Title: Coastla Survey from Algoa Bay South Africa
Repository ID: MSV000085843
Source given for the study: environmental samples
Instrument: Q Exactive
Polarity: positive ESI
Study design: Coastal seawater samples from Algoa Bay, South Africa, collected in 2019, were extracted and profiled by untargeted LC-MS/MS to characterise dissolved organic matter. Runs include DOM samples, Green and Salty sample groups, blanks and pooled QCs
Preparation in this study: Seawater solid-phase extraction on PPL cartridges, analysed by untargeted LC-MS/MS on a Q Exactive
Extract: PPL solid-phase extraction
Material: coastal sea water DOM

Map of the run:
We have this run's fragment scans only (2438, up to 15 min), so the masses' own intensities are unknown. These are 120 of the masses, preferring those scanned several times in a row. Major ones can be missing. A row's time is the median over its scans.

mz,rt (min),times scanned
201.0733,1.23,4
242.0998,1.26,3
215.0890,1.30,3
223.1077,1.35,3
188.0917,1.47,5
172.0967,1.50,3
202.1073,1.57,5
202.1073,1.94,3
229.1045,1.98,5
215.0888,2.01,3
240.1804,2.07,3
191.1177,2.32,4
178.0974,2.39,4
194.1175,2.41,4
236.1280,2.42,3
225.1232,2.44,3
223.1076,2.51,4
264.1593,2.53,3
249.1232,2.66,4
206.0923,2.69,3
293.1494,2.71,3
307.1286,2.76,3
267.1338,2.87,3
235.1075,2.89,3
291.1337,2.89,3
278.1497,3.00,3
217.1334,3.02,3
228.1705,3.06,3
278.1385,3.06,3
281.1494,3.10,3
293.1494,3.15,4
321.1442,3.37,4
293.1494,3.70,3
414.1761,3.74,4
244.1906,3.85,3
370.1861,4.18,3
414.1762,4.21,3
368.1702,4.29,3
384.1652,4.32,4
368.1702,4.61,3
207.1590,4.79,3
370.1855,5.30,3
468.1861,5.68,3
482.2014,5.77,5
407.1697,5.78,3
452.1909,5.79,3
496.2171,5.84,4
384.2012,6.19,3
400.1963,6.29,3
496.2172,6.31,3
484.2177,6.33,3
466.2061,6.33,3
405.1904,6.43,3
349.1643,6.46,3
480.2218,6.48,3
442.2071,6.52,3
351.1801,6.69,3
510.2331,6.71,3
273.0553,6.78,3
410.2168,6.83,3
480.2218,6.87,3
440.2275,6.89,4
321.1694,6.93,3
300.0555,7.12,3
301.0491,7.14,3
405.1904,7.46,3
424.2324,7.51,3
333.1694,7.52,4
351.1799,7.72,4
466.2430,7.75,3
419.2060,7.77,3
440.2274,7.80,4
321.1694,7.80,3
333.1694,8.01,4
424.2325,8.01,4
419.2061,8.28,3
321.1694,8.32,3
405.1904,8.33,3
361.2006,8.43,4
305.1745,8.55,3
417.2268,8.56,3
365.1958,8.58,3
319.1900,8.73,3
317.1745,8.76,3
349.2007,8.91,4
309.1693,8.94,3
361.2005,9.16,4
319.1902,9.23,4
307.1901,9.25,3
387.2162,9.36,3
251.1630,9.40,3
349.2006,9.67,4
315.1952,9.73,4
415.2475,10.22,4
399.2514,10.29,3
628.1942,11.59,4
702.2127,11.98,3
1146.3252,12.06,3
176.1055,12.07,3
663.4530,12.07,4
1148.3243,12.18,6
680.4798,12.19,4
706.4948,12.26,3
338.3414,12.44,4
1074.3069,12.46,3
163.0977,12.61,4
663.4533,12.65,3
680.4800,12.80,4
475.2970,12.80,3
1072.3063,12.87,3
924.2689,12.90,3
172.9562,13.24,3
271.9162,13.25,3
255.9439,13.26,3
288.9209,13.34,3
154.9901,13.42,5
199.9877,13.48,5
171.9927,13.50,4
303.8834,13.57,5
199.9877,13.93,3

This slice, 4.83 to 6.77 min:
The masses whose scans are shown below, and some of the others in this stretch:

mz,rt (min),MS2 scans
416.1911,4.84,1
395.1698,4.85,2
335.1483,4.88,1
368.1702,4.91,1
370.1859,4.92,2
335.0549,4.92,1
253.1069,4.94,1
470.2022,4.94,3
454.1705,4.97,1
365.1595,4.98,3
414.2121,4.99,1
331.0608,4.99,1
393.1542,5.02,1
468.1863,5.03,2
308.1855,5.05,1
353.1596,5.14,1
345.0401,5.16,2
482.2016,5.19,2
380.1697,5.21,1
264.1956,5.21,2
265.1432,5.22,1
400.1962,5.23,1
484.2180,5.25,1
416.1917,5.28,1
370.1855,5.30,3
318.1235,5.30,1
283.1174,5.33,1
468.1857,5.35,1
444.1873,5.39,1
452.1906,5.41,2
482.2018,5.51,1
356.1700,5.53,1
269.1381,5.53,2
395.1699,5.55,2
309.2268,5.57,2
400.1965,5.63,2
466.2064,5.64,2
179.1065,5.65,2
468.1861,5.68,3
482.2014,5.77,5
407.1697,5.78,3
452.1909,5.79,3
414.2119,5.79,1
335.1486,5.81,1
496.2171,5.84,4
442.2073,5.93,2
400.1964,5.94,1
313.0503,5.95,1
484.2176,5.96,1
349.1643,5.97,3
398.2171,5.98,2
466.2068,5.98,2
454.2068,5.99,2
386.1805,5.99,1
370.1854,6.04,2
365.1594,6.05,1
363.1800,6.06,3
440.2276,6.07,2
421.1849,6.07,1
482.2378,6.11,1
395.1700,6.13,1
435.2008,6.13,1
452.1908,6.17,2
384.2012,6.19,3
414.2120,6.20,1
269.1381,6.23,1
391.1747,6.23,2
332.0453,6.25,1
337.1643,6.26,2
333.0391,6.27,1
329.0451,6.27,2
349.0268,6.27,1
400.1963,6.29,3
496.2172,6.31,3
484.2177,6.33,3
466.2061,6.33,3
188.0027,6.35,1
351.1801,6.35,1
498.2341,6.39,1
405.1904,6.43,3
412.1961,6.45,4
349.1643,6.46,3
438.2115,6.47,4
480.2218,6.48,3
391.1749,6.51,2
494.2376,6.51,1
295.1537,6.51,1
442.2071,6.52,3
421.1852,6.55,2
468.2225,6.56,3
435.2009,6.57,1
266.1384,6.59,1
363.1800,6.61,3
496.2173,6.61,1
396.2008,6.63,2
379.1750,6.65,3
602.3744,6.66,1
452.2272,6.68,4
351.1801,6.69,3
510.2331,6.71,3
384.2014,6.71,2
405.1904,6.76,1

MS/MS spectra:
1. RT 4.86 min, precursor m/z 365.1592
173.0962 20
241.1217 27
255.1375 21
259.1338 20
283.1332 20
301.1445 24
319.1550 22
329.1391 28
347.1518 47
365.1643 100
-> Mass differences fit 2 H2O to 329.1391, CH2O2 to 319.1550, CH2O2 + H2O to 301.1445. Formula: undetermined. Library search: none.

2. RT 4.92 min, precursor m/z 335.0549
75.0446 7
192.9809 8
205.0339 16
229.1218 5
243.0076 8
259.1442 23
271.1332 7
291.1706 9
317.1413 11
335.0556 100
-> Formula: undetermined. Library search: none.

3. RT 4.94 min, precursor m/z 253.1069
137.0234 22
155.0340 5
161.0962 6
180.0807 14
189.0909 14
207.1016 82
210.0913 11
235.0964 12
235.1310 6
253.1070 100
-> Ion C13H17O5+, likely [M+H]+ of C13H16O5; structure open. Confidence 0.80.
Fragment ions: 253.1070 C13H17O5+ (precursor); 235.0964 C13H15O4+; 207.1016 C12H15O3+; 189.0909 C12H13O2+; 155.0340 C7H7O4+; 137.0234 C7H5O3+

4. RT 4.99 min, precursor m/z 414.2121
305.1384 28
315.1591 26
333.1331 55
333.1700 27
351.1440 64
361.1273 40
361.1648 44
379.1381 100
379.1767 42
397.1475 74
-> Ion C20H32NO8+, likely [M+NH4]+ of C20H28O8; structure open. Confidence 0.95.
Fragment ions: 361.1648 C20H25O6+; 351.1440 C18H23O7+; 333.1700 C19H25O5+; 333.1331 C18H21O6+; 315.1591 C19H23O4+; 305.1384 C17H21O5+

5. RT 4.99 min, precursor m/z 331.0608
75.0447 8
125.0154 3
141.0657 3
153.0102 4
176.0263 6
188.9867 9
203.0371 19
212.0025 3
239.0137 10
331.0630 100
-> [M+H]+ of C14H16Cl2N2O3; best candidate, uncertain: OCC(O)COC(Cn1ccnc1)c1ccc(Cl)cc1Cl. Confidence 0.51.
Candidates for C14H16Cl2N2O3 [M+H]+, with the chance of each: 51% OCC(O)COC(Cn1ccnc1)c1ccc(Cl)cc1Cl; 49% other
Fragment ions: 331.0630 C14H17Cl2N2O3+ (precursor); 239.0137 C11H9Cl2N2+; 212.0025 C10H8Cl2N+; 203.0371 C11H8ClN2+; 188.9867 C8H7Cl2O+; 176.0263 C10H7ClN+; 153.0102 C8H6ClO+; 141.0657 C6H9N2O2+; 125.0154 C7H6Cl+; 75.0447 C3H7O2+

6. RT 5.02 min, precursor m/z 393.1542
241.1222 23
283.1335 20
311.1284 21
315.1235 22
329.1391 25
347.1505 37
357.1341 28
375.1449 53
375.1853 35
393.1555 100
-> Ion C20H25O8+, likely [M+H]+ of C20H24O8; structure open. Confidence 0.85.
Fragment ions: 393.1555 C20H25O8+ (precursor); 375.1449 C20H23O7+; 357.1341 C20H21O6+; 329.1391 C19H21O5+; 315.1235 C18H19O5+; 311.1284 C19H19O4+; 283.1335 C18H19O3+; 241.1222 C16H17O2+

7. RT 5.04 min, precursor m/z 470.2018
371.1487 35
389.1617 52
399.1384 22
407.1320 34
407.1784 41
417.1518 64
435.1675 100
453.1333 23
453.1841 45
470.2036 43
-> Composition C22H32NO10+; not identified further. Confidence 0.99.
Fragment ions: 470.2036 C22H32NO10+ (precursor); 407.1784 C17H29NO10+•; 371.1487 C21H23O6+

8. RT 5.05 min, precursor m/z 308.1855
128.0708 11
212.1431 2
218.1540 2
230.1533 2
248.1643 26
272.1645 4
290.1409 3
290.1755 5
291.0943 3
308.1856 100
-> Ion C17H26NO4+, likely [M+H]+ of C17H25NO4; structure open. Confidence 0.76.
Fragment ions: 308.1856 C17H26NO4+ (precursor); 290.1755 C17H24NO3+; 272.1645 C17H22NO2+; 248.1643 C15H22NO2+; 230.1533 C15H20NO+; 218.1540 C14H20NO+; 212.1431 C15H18N+; 128.0708 C6H10NO2+

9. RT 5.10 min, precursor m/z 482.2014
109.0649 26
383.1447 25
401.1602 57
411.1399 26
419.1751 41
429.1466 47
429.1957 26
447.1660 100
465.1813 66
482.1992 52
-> Mass differences fit H2O + NH3 to 447.1660. Fragments with one fitting formula: 109.0649 C7H9O+. Formula: undetermined. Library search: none.

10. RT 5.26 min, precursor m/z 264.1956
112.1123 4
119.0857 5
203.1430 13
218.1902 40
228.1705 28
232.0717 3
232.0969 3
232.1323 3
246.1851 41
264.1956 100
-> Ion C16H26NO2+, likely [M+H]+ of C16H25NO2; structure open. Confidence 0.90.
Fragment ions: 264.1956 C16H26NO2+ (precursor); 246.1851 C16H24NO+; 218.1902 C15H24N+; 203.1430 C14H19O+; 119.0857 C9H11+; 112.1123 C7H14N+

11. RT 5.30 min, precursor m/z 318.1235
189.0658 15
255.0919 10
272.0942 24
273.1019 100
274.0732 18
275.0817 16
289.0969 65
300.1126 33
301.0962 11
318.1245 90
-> Composition C19H16N3O2+; not identified further. Confidence 0.95.
Fragment ions: 318.1245 C19H16N3O2+ (precursor); 300.1126 C19H14N3O+; 289.0969 C18H13N2O2+; 275.0817 C17H11N2O2+; 274.0732 C17H10N2O2+•; 273.1019 C18H13N2O+; 272.0942 C18H12N2O+•; 255.0919 C18H11N2+; 189.0658 C10H9N2O2+

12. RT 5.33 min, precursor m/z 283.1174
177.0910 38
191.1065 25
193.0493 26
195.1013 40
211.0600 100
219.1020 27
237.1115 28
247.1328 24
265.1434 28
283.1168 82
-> Composition C14H19O6+; not identified further. Confidence 0.99.
Candidates for C14H18O6 [M+H]+, with the chance of each: 10% CC1CCC2C(=O)C(=O)OC3OC4(C)CCC1C32OO4; 90% other
Fragment ions: 283.1168 C14H19O6+ (precursor); 237.1115 C13H17O4+; 219.1020 C13H15O3+; 211.0600 C10H11O5+; 195.1013 C11H15O3+; 193.0493 C10H9O4+; 191.1065 C12H15O2+; 177.0910 C11H13O2+

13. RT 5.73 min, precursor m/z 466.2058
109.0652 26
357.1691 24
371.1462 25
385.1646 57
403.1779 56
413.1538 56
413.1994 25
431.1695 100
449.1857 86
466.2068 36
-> Ion C23H32NO9+, likely [M+NH4]+ of C23H28O9; structure open. Confidence 0.94.
Fragment ions: 466.2068 C23H32NO9+ (precursor); 431.1695 C23H27O8+; 385.1646 C22H25O6+; 357.1691 C21H25O5+; 109.0652 C7H9O+

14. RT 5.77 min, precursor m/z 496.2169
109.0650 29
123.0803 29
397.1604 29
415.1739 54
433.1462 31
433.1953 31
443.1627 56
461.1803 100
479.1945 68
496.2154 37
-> Composition C24H34NO10+; not identified further. Confidence 0.99.
Fragment ions: 496.2154 C24H34NO10+ (precursor); 461.1803 C24H29O9+; 433.1953 C19H31NO10+•; 109.0650 C7H9O+

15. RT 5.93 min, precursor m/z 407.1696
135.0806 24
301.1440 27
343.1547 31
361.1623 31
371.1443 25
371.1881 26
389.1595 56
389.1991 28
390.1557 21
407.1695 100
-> Ion C21H27O8+, likely [M+H]+ of C21H26O8; structure open. Confidence 0.83.
Fragment ions: 407.1695 C21H27O8+ (precursor); 389.1595 C21H25O7+; 343.1547 C20H23O5+; 301.1440 C18H21O4+

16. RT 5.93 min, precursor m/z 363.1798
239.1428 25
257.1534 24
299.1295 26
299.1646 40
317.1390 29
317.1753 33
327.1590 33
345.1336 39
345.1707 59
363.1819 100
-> Ion C20H27O6+, likely [M+H]+ of C20H26O6; structure open. Confidence 0.90.
Fragment ions: 363.1819 C20H27O6+ (precursor); 345.1707 C20H25O5+; 327.1590 C20H23O4+; 317.1753 C19H25O4+; 317.1390 C18H21O5+; 299.1646 C19H23O3+; 257.1534 C17H21O2+; 239.1428 C17H19O+

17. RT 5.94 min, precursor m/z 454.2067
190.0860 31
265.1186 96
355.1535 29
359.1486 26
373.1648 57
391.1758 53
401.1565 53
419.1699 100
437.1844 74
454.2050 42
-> Tentative composition C22H32NO9+. Confidence 0.53.
Fragment ions: 454.2050 C22H32NO9+ (precursor); 419.1699 C22H27O8+; 391.1758 C21H27O7+; 373.1648 C21H25O6+; 359.1486 C20H23O6+; 355.1535 C21H23O5+; 190.0860 C11H12NO2+

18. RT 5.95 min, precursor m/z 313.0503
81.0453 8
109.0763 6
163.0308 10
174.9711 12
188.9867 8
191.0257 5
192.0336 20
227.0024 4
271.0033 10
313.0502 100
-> Ion C14H15Cl2N2O2+, likely [M+H]+ of C14H14Cl2N2O2; structure open. Confidence 0.98. Class: Benzene and substituted derivatives.
Fragment ions: 313.0502 C14H15Cl2N2O2+ (precursor); 271.0033 C11H9Cl2N2O2+; 227.0024 C11H9Cl2O+; 192.0336 C8H12Cl2N+; 191.0257 C11H8ClO+; 188.9867 C8H7Cl2O+; 174.9711 C7H5Cl2O+; 163.0308 C10H8Cl+; 109.0763 C6H9N2+; 81.0453 C4H5N2+

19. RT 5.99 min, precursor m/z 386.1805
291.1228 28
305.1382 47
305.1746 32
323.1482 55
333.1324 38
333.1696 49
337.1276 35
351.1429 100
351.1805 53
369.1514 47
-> Ion C18H28NO8+, likely [M+NH4]+ of C18H24O8; structure open. Confidence 0.95.
Fragment ions: 337.1276 C17H21O7+; 323.1482 C17H23O6+; 305.1382 C17H21O5+; 291.1228 C16H19O5+

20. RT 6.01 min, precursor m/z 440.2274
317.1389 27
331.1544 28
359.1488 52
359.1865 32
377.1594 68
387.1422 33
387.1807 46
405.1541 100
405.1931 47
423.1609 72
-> Ion C22H34NO8+, likely [M+NH4]+ of C22H30O8; structure open. Confidence 0.92.
Fragment ions: 387.1807 C22H27O6+; 377.1594 C20H25O7+; 359.1865 C21H27O5+; 359.1488 C20H23O6+; 331.1544 C19H23O5+

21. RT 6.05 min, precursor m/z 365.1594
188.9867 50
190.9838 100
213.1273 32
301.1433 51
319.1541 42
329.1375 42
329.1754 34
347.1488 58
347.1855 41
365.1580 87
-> Ion C19H25O7+, likely [M+H]+ of C19H24O7; structure open. Confidence 0.85.
Fragment ions: 365.1580 C19H25O7+ (precursor); 347.1488 C19H23O6+; 319.1541 C18H23O5+; 301.1433 C18H21O4+; 213.1273 C15H17O+

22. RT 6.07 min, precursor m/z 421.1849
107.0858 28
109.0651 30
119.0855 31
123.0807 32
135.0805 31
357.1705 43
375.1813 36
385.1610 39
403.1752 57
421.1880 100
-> Ion C22H29O8+, likely [M+H]+ of C22H28O8; structure open. Confidence 0.85.
Candidates for C22H28O8 [M+H]+, with the chance of each: 10% COC1=C(OC)C(=O)C2(C)C(C1)CC1OC(=O)CC3C(CO)=C(OC)C(=O)C2C13C; 5% COC1=CC(C)C2CC3OC(=O)C(O)C4(O)C(C)=C(OC)C(=O)C(C2(C)C1=O)C34C (in silico); 85% other
Fragment ions: 421.1880 C22H29O8+ (precursor); 403.1752 C22H27O7+; 375.1813 C21H27O6+; 357.1705 C21H25O5+; 119.0855 C9H11+; 109.0651 C7H9O+; 107.0858 C8H11+

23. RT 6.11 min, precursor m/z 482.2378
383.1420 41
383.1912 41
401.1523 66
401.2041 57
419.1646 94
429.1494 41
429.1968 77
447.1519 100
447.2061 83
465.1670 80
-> Composition C24H36NO9+; not identified further.

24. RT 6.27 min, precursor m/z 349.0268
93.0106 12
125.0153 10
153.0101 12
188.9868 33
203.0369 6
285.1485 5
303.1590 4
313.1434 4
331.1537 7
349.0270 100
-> Ion C14H16Cl3N2O2+, likely [M+H]+ of C14H15Cl3N2O2; structure open. Confidence 0.92.
Fragment ions: 349.0270 C14H16Cl3N2O2+ (precursor); 203.0369 C11H8ClN2+; 188.9868 C8H7Cl2O+; 153.0101 C8H6ClO+; 125.0153 C7H6Cl+; 93.0106 C3H6ClO+

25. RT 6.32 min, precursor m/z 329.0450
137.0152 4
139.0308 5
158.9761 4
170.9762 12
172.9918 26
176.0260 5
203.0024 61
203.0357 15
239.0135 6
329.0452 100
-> Ion C14H15Cl2N2O3+, likely [M+H]+ of C14H14Cl2N2O3; structure open. Confidence 1.00.
Candidates for C14H14Cl2N2O3 [M+H]+, with the chance of each: 15% COCC(=O)OC(Cn1ccnc1)c1ccc(Cl)cc1Cl (in silico); 5% COC(=O)COC(Cn1ccnc1)c1ccc(Cl)cc1Cl (in silico); 80% other
Fragment ions: 329.0452 C14H15Cl2N2O3+ (precursor); 239.0135 C11H9Cl2N2+; 203.0024 C9H9Cl2O+; 176.0260 C10H7ClN+; 172.9918 C8H7Cl2+; 170.9762 C8H5Cl2+; 158.9761 C7H5Cl2+; 139.0308 C8H8Cl+; 137.0152 C8H6Cl+

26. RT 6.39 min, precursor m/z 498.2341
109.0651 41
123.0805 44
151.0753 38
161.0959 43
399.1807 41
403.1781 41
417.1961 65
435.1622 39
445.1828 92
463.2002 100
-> Ion C24H36NO10+, likely [M+NH4]+ of C24H32O10; structure open. Confidence 0.94.
Fragment ions: 399.1807 C23H27O6+; 151.0753 C9H11O2+; 109.0651 C7H9O+

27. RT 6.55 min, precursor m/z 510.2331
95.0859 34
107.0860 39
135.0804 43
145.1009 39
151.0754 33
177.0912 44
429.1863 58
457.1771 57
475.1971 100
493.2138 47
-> Composition C25H36NO10+; not identified further. Confidence 0.98.
Fragment ions: 475.1971 C25H31O9+; 177.0912 C11H13O2+; 151.0754 C9H11O2+; 107.0860 C8H11+; 95.0859 C7H11+

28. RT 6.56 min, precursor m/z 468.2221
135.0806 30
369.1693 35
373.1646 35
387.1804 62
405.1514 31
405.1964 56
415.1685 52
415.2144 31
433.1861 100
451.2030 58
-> Ion C23H34NO9+, likely [M+NH4]+ of C23H30O9; structure open. Confidence 0.97.
Fragment ions: 433.1861 C23H29O8+; 387.1804 C22H27O6+; 373.1646 C21H25O6+; 369.1693 C22H25O5+

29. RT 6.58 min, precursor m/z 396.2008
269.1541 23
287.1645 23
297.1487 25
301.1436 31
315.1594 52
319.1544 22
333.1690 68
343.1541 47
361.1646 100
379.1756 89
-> Ion C20H30NO7+, likely [M+NH4]+ of C20H26O7; structure open. Confidence 0.98.
Fragment ions: 379.1756 C20H27O7+; 361.1646 C20H25O6+; 343.1541 C20H23O5+; 333.1690 C19H25O5+; 319.1544 C18H23O5+; 315.1594 C19H23O4+; 301.1436 C18H21O4+; 297.1487 C19H21O3+; 287.1645 C18H23O3+; 269.1541 C18H21O2+

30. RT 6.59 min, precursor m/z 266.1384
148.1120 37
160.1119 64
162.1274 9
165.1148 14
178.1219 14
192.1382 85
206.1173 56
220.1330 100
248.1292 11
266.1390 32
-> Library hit: COCC(=O)N(c1c(C)cccc1C)C(C)C(=O)O; C14H19NO4; [M+H]+.
Fragment ions: 266.1390 C14H20NO4+ (precursor); 248.1292 C14H18NO3+; 220.1330 C13H18NO2+; 206.1173 C12H16NO2+; 192.1382 C12H18NO+; 178.1219 C11H16NO+; 165.1148 C10H15NO+•; 162.1274 C11H16N+; 160.1119 C11H14N+; 148.1120 C10H14N+

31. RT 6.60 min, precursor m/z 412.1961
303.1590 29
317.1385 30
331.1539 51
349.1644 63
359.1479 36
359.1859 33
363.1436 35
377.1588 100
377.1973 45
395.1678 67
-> Ion C20H30NO8+, likely [M+NH4]+ of C20H26O8; structure open. Confidence 0.95.
Fragment ions: 377.1588 C20H25O7+; 363.1436 C19H23O7+; 349.1644 C19H25O6+; 331.1539 C19H23O5+; 317.1385 C18H21O5+; 303.1590 C18H23O4+

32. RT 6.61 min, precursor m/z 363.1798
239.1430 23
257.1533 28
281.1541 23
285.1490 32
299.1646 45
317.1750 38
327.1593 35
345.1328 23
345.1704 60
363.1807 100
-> Composition C20H27O6+; not identified further. Confidence 1.00.
Fragment ions: 363.1807 C20H27O6+ (precursor); 345.1704 C20H25O5+; 327.1593 C20H23O4+; 317.1750 C19H25O4+; 299.1646 C19H23O3+; 285.1490 C18H21O3+; 281.1541 C19H21O2+; 257.1533 C17H21O2+; 239.1430 C17H19O+

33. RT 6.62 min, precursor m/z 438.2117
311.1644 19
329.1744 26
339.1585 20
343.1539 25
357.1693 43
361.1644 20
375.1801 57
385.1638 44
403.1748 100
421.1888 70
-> Ion C22H32NO8+, likely [M+NH4]+ of C22H28O8; structure open. Confidence 0.97.
Fragment ions: 403.1748 C22H27O7+; 385.1638 C22H25O6+; 375.1801 C21H27O6+; 361.1644 C20H25O6+; 357.1693 C21H25O5+; 343.1539 C20H23O5+; 339.1585 C21H23O4+; 329.1744 C20H25O4+; 311.1644 C20H23O3+

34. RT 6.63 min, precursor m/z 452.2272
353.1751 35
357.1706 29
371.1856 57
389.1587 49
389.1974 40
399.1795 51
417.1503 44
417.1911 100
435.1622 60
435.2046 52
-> Ion C23H34NO8+, likely [M+NH4]+ of C23H30O8; structure open. Confidence 0.96.
Fragment ions: 417.1911 C23H29O7+; 399.1795 C23H27O6+; 389.1587 C21H25O7+; 371.1856 C22H27O5+; 357.1706 C21H25O5+; 353.1751 C22H25O4+

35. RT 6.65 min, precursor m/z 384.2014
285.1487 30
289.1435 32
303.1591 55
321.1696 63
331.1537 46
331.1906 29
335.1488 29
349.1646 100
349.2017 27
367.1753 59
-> Ion C19H30NO7+, likely [M+NH4]+ of C19H26O7; structure open. Confidence 0.97.
Fragment ions: 367.1753 C19H27O7+; 349.1646 C19H25O6+; 335.1488 C18H23O6+; 331.1537 C19H23O5+; 321.1696 C18H25O5+; 303.1591 C18H23O4+; 289.1435 C17H21O4+; 285.1487 C18H21O3+

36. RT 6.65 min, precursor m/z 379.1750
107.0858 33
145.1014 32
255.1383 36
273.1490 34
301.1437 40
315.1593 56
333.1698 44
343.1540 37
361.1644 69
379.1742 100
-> Composition C20H27O7+; not identified further. Confidence 1.00.
Fragment ions: 379.1742 C20H27O7+ (precursor); 361.1644 C20H25O6+; 343.1540 C20H23O5+; 333.1698 C19H25O5+; 315.1593 C19H23O4+; 301.1437 C18H21O4+; 273.1490 C17H21O3+; 255.1383 C17H19O2+; 107.0858 C8H11+

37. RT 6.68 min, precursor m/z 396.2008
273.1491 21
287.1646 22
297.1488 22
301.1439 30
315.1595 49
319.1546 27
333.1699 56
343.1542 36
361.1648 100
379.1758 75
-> Ion C20H30NO7+, likely [M+NH4]+ of C20H26O7; structure open. Confidence 0.97.
Fragment ions: 379.1758 C20H27O7+; 361.1648 C20H25O6+; 343.1542 C20H23O5+; 333.1699 C19H25O5+; 319.1546 C18H23O5+; 315.1595 C19H23O4+; 301.1439 C18H21O4+; 297.1488 C19H21O3+; 287.1646 C18H23O3+; 273.1491 C17H21O3+

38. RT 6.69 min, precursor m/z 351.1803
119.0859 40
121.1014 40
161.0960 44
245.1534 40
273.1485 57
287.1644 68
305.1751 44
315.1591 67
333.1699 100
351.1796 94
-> Ion C19H27O6+, likely [M+H]+ of C19H26O6; structure open. Confidence 0.87.
Fragment ions: 351.1796 C19H27O6+ (precursor); 333.1699 C19H25O5+; 315.1591 C19H23O4+; 305.1751 C18H25O4+; 287.1644 C18H23O3+; 273.1485 C17H21O3+; 245.1534 C16H21O2+; 119.0859 C9H11+

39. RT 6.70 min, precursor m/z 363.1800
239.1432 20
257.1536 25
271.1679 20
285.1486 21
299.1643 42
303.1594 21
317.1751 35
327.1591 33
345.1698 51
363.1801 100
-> Composition C20H27O6+; not identified further. Confidence 1.00.
Fragment ions: 363.1801 C20H27O6+ (precursor); 345.1698 C20H25O5+; 327.1591 C20H23O4+; 317.1751 C19H25O4+; 303.1594 C18H23O4+; 299.1643 C19H23O3+; 285.1486 C18H21O3+; 257.1536 C17H21O2+; 239.1432 C17H19O+

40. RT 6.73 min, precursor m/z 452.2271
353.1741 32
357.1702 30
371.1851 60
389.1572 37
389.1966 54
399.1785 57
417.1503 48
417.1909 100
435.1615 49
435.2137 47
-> Ion C23H34NO8+, likely [M+NH4]+ of C23H30O8; structure open. Confidence 0.96.
Fragment ions: 417.1909 C23H29O7+; 389.1966 C22H29O6+; 371.1851 C22H27O5+; 357.1702 C21H25O5+; 353.1741 C22H25O4+

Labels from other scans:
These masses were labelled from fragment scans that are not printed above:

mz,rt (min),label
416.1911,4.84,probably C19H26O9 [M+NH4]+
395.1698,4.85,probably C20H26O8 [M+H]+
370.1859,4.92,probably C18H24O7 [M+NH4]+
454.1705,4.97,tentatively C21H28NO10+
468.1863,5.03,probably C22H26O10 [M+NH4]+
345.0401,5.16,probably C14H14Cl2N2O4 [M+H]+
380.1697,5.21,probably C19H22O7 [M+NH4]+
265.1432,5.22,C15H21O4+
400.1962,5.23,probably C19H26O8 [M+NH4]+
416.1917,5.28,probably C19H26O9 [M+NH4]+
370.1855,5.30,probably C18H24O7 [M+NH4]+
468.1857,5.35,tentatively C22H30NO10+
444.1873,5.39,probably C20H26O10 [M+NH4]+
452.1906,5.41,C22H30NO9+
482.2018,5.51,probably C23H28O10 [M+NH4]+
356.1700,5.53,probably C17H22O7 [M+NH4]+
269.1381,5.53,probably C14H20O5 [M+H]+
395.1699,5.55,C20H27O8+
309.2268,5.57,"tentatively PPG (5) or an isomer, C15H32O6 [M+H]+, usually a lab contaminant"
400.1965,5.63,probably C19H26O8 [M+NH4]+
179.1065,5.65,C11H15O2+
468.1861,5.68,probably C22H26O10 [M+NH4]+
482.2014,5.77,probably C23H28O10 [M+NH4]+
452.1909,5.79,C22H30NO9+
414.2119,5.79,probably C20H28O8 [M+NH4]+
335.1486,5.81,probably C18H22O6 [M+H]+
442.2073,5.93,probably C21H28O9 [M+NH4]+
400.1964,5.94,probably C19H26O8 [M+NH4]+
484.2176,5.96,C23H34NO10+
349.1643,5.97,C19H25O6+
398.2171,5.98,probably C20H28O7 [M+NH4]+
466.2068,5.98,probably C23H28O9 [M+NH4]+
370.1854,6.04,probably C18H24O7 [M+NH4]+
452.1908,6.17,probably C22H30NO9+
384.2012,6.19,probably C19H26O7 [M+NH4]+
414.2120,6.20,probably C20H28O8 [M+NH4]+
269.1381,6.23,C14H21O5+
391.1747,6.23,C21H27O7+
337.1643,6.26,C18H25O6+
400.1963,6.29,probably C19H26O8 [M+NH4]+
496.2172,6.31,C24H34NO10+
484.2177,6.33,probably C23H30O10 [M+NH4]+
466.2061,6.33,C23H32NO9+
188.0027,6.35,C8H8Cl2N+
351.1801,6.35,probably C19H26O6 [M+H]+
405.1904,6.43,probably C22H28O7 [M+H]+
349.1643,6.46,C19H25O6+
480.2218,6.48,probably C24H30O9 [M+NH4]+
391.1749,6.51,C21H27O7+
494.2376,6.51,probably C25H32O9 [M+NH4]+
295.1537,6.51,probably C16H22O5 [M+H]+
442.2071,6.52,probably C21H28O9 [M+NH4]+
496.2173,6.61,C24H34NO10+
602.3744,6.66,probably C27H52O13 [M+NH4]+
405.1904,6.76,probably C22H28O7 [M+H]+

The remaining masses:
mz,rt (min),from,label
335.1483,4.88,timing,probably [M+H-H2O]+ of the molecule that gives 370.1859 (C18H24O7)
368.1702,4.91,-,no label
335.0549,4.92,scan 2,no label
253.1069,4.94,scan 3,probably C13H16O5 [M+H]+
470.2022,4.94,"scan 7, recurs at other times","C22H32NO10+ (perhaps background, or a peak's tail)"
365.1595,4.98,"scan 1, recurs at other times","no label (perhaps background, or a peak's tail)"
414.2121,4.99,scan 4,probably C20H28O8 [M+NH4]+
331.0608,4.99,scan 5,"tentatively OCC(O)COC(Cn1ccnc1)c1ccc(Cl)cc1Cl, C14H16Cl2N2O3 [M+H]+"
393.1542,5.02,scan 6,probably C20H24O8 [M+H]+
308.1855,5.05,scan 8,probably C17H25NO4 [M+H]+
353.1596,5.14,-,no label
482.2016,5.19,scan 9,no label
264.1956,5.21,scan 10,probably C16H25NO2 [M+H]+
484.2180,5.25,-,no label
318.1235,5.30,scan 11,C19H16N3O2+
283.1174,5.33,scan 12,C14H19O6+
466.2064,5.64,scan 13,probably C23H28O9 [M+NH4]+
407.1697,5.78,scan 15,probably C21H26O8 [M+H]+
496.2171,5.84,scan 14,C24H34NO10+
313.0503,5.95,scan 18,probably C14H14Cl2N2O2 [M+H]+
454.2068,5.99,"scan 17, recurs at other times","tentatively C22H32NO9+ (perhaps background, or a peak's tail)"
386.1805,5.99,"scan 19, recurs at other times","probably C18H24O8 [M+NH4]+ (perhaps background, or a peak's tail)"
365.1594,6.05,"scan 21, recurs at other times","probably C19H24O7 [M+H]+ (perhaps background, or a peak's tail)"
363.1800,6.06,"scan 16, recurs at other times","probably C20H26O6 [M+H]+ (perhaps background, or a peak's tail)"
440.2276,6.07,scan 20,probably C22H30O8 [M+NH4]+
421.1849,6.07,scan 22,probably C22H28O8 [M+H]+
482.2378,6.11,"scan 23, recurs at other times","probably C24H36NO9+ (perhaps background, or a peak's tail)"
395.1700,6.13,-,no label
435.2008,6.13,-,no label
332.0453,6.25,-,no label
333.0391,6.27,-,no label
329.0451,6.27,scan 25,probably C14H14Cl2N2O3 [M+H]+
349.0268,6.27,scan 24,probably C14H15Cl3N2O2 [M+H]+
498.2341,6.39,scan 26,probably C24H32O10 [M+NH4]+
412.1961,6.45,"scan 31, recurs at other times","probably C20H26O8 [M+NH4]+ (perhaps background, or a peak's tail)"
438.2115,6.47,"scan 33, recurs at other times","probably C22H28O8 [M+NH4]+ (perhaps background, or a peak's tail)"
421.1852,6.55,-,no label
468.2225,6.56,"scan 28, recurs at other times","probably C23H30O9 [M+NH4]+ (perhaps background, or a peak's tail)"
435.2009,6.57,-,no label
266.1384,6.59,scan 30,"putatively COCC(=O)N(c1c(C)cccc1C)C(C)C(=O)O, C14H19NO4 [M+H]+"
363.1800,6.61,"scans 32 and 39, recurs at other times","C20H27O6+ (perhaps background, or a peak's tail)"
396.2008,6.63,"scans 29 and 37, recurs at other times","probably C20H26O7 [M+NH4]+ (perhaps background, or a peak's tail)"
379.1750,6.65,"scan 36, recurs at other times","C20H27O7+ (perhaps background, or a peak's tail)"
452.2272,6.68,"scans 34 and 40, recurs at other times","probably C23H30O8 [M+NH4]+ (perhaps background, or a peak's tail)"
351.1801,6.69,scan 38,probably C19H26O6 [M+H]+
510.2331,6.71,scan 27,C25H36NO10+
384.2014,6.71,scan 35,probably C19H26O7 [M+NH4]+

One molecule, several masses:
- At 4.92 min, 2 masses probably come from one molecule, C18H24O7: 370.1859 [M+NH4]+ and 335.1483 [M+H-H2O]+.